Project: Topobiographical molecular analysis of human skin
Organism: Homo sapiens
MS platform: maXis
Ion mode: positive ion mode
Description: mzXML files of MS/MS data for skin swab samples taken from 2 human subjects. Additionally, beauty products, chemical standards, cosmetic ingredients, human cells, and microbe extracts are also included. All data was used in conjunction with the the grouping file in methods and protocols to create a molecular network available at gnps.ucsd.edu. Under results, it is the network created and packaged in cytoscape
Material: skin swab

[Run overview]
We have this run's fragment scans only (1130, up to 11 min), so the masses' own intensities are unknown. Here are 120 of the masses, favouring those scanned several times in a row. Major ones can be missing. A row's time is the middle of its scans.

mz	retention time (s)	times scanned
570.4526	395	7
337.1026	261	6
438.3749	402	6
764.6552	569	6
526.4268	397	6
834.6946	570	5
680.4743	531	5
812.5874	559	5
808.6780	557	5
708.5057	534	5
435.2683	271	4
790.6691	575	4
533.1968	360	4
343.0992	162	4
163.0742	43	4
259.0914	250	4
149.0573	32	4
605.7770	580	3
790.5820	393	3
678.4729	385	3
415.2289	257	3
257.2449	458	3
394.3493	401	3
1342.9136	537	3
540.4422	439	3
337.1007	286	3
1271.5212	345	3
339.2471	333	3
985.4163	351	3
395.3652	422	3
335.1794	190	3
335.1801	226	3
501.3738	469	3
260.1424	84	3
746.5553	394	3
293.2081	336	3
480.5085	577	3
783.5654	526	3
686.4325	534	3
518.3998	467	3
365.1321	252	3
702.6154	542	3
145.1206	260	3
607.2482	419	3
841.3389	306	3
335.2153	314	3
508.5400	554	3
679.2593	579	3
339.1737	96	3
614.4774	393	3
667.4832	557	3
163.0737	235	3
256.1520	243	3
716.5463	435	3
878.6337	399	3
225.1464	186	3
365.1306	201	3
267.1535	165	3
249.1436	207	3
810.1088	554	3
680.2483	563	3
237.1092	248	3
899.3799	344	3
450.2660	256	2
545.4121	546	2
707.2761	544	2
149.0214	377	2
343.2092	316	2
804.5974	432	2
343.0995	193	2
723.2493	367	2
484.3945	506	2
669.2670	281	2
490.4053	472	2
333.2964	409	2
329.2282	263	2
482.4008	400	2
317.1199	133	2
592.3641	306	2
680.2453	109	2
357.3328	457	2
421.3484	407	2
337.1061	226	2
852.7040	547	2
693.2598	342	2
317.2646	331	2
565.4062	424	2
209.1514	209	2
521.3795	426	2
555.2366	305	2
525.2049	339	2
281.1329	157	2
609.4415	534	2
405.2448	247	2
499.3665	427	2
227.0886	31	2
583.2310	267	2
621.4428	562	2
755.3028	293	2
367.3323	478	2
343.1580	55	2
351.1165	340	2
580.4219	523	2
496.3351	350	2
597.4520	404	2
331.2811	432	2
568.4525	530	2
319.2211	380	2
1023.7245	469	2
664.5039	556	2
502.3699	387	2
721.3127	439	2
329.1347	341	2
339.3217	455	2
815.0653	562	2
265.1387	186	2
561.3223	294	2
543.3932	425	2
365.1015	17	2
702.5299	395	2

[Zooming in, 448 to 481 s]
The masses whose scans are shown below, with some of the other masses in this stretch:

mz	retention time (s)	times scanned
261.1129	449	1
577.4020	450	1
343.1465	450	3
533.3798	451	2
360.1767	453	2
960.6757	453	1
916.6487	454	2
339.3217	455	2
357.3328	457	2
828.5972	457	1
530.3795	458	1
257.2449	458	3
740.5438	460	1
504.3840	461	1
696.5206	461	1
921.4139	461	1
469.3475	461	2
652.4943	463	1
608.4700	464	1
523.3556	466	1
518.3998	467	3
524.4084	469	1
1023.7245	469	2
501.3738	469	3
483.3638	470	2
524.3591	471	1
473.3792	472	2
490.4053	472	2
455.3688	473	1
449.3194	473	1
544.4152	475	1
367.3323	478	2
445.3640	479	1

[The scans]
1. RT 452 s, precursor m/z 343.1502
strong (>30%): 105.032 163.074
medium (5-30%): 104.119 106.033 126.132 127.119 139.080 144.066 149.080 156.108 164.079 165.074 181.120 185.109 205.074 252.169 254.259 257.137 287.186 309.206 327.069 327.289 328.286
Tentatively Di(propylene glycol) dibenzoate, CC(COCC(C)OC(=O)c1ccccc1)OC(=O)c1ccccc1 or a related isomer (C20H22O5, [M+H]+). This scan alone may not settle the call.
Chance of each structure for C20H22O5 [M+H]+:
- Di(propylene glycol) dibenzoate, CC(COCC(C)OC(=O)c1ccccc1)OC(=O)c1ccccc1: 0.44
- 2-(2-benzoyloxypropoxy)propyl benzoate, CC(COC(=O)c1ccccc1)OCC(C)OC(=O)c1ccccc1: 0.08
- 3-(3-benzoyloxypropoxy)propyl benzoate, O=C(OCCCOCCCOC(=O)c1ccccc1)c1ccccc1: 0.07
- 2-(1-benzoyloxypropan-2-yloxy)propyl benzoate, CC(COC(=O)c1ccccc1)OC(C)COC(=O)c1ccccc1: 0.06
- something else: 0.35
Peak formulas, by exact mass:
- 105.032 = C7H5O+
- 149.080 = C6H13O4+ (loss of C14H10O)
- 163.074 = C10H11O2+ (loss of C10H12O3)
- 165.074 = C6H13O5+ (loss of C14H10)
- 181.120 = C11H17O2+ (loss of C9H6O3)

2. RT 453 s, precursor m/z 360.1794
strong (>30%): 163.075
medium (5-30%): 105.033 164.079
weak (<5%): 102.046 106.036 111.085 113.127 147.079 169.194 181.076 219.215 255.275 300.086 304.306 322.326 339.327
Likely Di(propylene glycol) dibenzoate, CC(COCC(C)OC(=O)c1ccccc1)OC(=O)c1ccccc1 or a close isomer (C20H22O5, [M+NH4]+). Class: Benzene and substituted derivatives.
Chance of each structure for C20H22O5 [M+NH4]+:
- Di(propylene glycol) dibenzoate, CC(COCC(C)OC(=O)c1ccccc1)OC(=O)c1ccccc1: 0.34
- 2-(2-benzoyloxypropoxy)propyl benzoate, CC(COC(=O)c1ccccc1)OCC(C)OC(=O)c1ccccc1: 0.14
- 2-(1-benzoyloxypropan-2-yloxy)propyl benzoate, CC(COC(=O)c1ccccc1)OC(C)COC(=O)c1ccccc1: 0.06
- 3-(3-benzoyloxypropoxy)propyl benzoate, O=C(OCCCOCCCOC(=O)c1ccccc1)c1ccccc1: 0.04
- something else: 0.42
Peak formulas, by exact mass:
- 105.033 = C7H5O+
- 163.075 = C10H11O2+ (loss of C10H15NO3)

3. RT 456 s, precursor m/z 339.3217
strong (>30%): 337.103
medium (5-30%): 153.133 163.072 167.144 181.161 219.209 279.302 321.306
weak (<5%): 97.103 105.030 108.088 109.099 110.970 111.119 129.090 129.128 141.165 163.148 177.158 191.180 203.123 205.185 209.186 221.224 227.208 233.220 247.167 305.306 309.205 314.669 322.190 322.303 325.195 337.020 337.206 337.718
Tentative composition C22H43O2+. This scan alone may not settle the call. Some main peaks are unassigned, so the spectrum may be mixed.

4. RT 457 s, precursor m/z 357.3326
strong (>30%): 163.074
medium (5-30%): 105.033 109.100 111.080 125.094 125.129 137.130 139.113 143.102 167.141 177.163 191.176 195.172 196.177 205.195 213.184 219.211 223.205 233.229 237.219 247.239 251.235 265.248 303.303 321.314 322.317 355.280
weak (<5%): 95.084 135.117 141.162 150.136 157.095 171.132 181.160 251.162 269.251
Ion C22H45O3+, likely [M+H]+ of C22H44O3; structure open.

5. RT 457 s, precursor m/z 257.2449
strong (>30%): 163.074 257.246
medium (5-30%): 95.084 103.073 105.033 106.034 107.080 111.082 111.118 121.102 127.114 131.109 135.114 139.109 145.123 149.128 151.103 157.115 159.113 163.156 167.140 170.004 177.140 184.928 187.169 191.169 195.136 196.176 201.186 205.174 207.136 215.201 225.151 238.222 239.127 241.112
Tentative composition C16H33O2+. This scan alone may not settle the call.

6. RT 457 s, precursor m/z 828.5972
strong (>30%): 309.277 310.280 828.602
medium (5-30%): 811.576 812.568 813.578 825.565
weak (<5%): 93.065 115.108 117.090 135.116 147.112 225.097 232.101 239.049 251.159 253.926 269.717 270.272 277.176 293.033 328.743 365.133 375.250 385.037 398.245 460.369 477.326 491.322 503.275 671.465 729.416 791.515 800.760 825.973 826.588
Tentatively CCCCCCCCC=CCCCCCCCC(=O)OCCOCCOCCOCCOCCOCCOCCOCCOCCOCCOCCOCCO or a related isomer (C42H82O14, [M+NH4]+). This scan alone may not settle the call.
Peak formulas, by exact mass:
- 309.277 = C20H37O2+
- 811.576 = C42H83O14+ (loss of NH3)
- 812.568 = C41H82NO14+ (loss of CH4)
- 828.602 = C42H86NO14+ precursor

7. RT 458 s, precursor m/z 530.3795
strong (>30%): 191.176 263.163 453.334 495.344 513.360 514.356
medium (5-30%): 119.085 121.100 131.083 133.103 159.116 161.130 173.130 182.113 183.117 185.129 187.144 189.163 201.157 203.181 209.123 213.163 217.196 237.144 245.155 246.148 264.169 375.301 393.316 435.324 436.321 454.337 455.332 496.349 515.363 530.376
Tentative composition C32H52NO5+. This scan alone may not settle the call.
Peak formulas, by exact mass:
- 119.085 = C9H11+
- 121.100 = C9H13+
- 131.083 = C10H11+
- 159.116 = C12H15+
- 161.130 = C12H17+
- 173.130 = C13H17+
- 183.117 = C14H15+
- 189.163 = C14H21+
- 191.176 = C14H23+
- 213.163 = C16H21+
- 217.196 = C16H25+
- 245.155 = C16H21O2+
- 246.148 = C15H20NO2+
- 263.163 = C16H23O3+
- 393.316 = C28H41O+ (loss of C4H11NO4)
- 435.324 = C30H43O2+
- 436.321 = C29H42NO2+
- 453.334 = C30H45O3+ (loss of C2H7NO2)
- 495.344 = C32H47O4+ (loss of H2O + NH3)
- 513.360 = C32H49O5+ (loss of NH3)
- 530.376 = C32H52NO5+ precursor

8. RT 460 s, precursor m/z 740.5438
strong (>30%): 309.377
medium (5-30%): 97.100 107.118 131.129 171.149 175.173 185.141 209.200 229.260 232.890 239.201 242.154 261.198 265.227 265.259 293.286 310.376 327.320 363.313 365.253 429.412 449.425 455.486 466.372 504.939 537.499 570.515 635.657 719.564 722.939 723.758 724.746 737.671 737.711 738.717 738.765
Tentative composition C38H78NO12+. This scan alone may not settle the call. Some main peaks are unassigned, so the spectrum may be mixed.

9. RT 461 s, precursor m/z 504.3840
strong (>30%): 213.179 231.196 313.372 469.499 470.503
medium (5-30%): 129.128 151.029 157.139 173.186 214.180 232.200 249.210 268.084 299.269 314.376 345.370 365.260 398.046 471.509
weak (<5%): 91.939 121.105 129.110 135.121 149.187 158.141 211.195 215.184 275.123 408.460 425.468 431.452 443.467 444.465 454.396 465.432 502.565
Tentative composition C27H54NO7+. This scan alone may not settle the call. Some main peaks are unassigned, so the spectrum may be mixed.

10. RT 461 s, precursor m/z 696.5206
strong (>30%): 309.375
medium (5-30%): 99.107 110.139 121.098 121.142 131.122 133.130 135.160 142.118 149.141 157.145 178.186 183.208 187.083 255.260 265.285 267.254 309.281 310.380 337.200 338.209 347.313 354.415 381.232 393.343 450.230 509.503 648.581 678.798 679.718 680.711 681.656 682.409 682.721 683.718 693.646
Tentative composition C36H74NO11+. This scan alone may not settle the call. Some main peaks are unassigned, so the spectrum may be mixed.

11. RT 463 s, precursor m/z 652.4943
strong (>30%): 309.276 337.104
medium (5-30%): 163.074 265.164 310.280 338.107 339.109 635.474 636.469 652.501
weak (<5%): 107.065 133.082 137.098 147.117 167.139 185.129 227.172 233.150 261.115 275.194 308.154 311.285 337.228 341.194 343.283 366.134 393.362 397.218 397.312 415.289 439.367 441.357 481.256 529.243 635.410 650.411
Composition C34H70NO10+; not identified further. This scan alone may not settle the call.

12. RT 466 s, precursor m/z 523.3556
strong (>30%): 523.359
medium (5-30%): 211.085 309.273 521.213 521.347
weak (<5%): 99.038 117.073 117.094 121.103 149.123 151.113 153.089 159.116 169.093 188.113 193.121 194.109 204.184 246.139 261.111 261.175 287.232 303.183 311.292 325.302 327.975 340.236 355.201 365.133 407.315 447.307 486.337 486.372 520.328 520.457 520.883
Composition C28H52NaO7+; not identified further. Another ion of the same compound would help confirm this.

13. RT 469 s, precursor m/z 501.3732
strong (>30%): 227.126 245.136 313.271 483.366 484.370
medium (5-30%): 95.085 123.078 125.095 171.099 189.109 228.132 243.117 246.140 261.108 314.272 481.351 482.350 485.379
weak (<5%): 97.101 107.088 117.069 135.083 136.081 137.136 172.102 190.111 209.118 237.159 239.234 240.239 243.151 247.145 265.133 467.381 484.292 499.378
Tentative composition C28H53O7+.
Peak formulas, by exact mass:
- 95.085 = C7H11+
- 123.078 = C8H11O+
- 125.095 = C8H13O+
- 227.126 = C12H19O4+
- 245.136 = C12H21O5+
- 313.271 = C19H37O3+ (loss of C9H16O4)
- 483.366 = C28H51O6+ (loss of H2O)

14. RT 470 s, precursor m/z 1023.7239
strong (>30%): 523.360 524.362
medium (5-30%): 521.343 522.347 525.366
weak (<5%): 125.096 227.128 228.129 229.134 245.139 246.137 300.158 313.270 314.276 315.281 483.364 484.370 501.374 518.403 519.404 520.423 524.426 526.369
Tentative composition C56H104NaO14+. Some main peaks are unassigned, so the spectrum may be mixed.

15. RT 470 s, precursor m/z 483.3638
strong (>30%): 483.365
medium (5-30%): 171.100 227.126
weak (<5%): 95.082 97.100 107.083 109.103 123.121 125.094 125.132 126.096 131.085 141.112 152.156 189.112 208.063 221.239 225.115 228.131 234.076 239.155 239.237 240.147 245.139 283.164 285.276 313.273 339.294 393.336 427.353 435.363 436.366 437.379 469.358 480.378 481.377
Tentative composition C28H51O6+. Possibly formed in the source.

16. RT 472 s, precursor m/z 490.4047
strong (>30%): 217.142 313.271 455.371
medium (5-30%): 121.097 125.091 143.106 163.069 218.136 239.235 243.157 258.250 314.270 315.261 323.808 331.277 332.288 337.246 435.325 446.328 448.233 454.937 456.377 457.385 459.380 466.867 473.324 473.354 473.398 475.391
Tentative composition C27H56NO6+.
Peak formulas, by exact mass:
- 143.106 = C8H15O2+
- 217.142 = C11H21O4+
- 218.136 = C10H20NO4+
- 239.235 = C16H31O+
- 243.157 = C13H23O4+
- 313.271 = C19H37O3+ (loss of C8H19NO3)
- 314.270 = C18H36NO3+ (loss of C9H20O3)
- 455.371 = C27H51O5+ (loss of H2O + NH3)

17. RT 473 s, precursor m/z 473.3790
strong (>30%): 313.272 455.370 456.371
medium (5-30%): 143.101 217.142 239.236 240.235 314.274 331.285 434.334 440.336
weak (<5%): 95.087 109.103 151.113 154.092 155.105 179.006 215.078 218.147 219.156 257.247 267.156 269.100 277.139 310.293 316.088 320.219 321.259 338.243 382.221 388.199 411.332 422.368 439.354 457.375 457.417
Tentative composition C27H53O6+.
Peak formulas, by exact mass:
- 217.142 = C11H21O4+
- 219.156 = C11H23O4+
- 239.236 = C16H31O+
- 313.272 = C19H37O3+ (loss of C8H16O3)
- 321.259 = C17H37O5+ (loss of C10H16O)
- 331.285 = C19H39O4+ (loss of C8H14O2)
- 455.370 = C27H51O5+ (loss of H2O)

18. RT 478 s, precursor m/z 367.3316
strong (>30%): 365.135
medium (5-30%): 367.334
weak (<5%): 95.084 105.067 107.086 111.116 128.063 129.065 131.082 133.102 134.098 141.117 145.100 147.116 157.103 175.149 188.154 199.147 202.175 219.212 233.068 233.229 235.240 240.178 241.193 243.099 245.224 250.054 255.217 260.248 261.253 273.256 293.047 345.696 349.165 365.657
Tentative composition C27H43+. This scan alone may not settle the call. Some main peaks are unassigned, so the spectrum may be mixed.

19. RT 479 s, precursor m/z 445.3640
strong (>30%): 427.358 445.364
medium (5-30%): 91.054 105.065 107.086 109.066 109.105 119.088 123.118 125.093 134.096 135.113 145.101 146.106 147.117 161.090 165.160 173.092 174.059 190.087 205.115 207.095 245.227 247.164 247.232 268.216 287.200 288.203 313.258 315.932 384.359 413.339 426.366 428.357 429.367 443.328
Tentative composition C29H49O3+. This scan alone may not settle the call.

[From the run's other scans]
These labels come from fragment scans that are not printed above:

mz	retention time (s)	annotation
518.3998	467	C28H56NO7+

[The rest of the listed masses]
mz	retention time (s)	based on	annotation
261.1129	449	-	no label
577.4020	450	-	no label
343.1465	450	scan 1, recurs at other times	tentatively Di(propylene glycol) dibenzoate or an isomer, C20H22O5 [M+H]+, usually a lab contaminant (perhaps background, or a peak's tail)
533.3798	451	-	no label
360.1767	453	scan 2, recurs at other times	likely Di(propylene glycol) dibenzoate or an isomer, C20H22O5 [M+NH4]+, usually a lab contaminant (perhaps background, or a peak's tail)
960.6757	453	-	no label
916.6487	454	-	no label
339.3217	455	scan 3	tentatively C22H43O2+ (the spectrum may be mixed)
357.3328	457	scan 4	probably C22H44O3 [M+H]+
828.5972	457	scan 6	tentatively CCCCCCCCC=CCCCCCCCC(=O)OCCOCCOCCOCCOCCOCCOCCOCCOCCOCCOCCOCCO or an isomer, C42H82O14 [M+NH4]+, usually a lab contaminant
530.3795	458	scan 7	tentatively C32H52NO5+
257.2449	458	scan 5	tentatively C16H33O2+
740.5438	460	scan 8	tentatively C38H78NO12+ (the spectrum may be mixed)
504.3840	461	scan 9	tentatively C27H54NO7+ (the spectrum may be mixed)
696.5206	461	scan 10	tentatively C36H74NO11+ (the spectrum may be mixed)
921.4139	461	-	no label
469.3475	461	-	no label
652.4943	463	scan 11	probably C34H70NO10+
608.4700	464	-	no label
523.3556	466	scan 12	probably C28H52NaO7+
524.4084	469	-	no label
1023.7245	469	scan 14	tentatively C56H104NaO14+ (the spectrum may be mixed)
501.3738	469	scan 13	tentatively C28H53O7+
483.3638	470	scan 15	tentatively C28H51O6+
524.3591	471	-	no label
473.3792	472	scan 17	tentatively C27H53O6+
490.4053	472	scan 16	tentatively C27H56NO6+
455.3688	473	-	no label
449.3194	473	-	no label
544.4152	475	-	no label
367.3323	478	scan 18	tentatively C27H43+ (the spectrum may be mixed)
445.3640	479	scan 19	tentatively C29H49O3+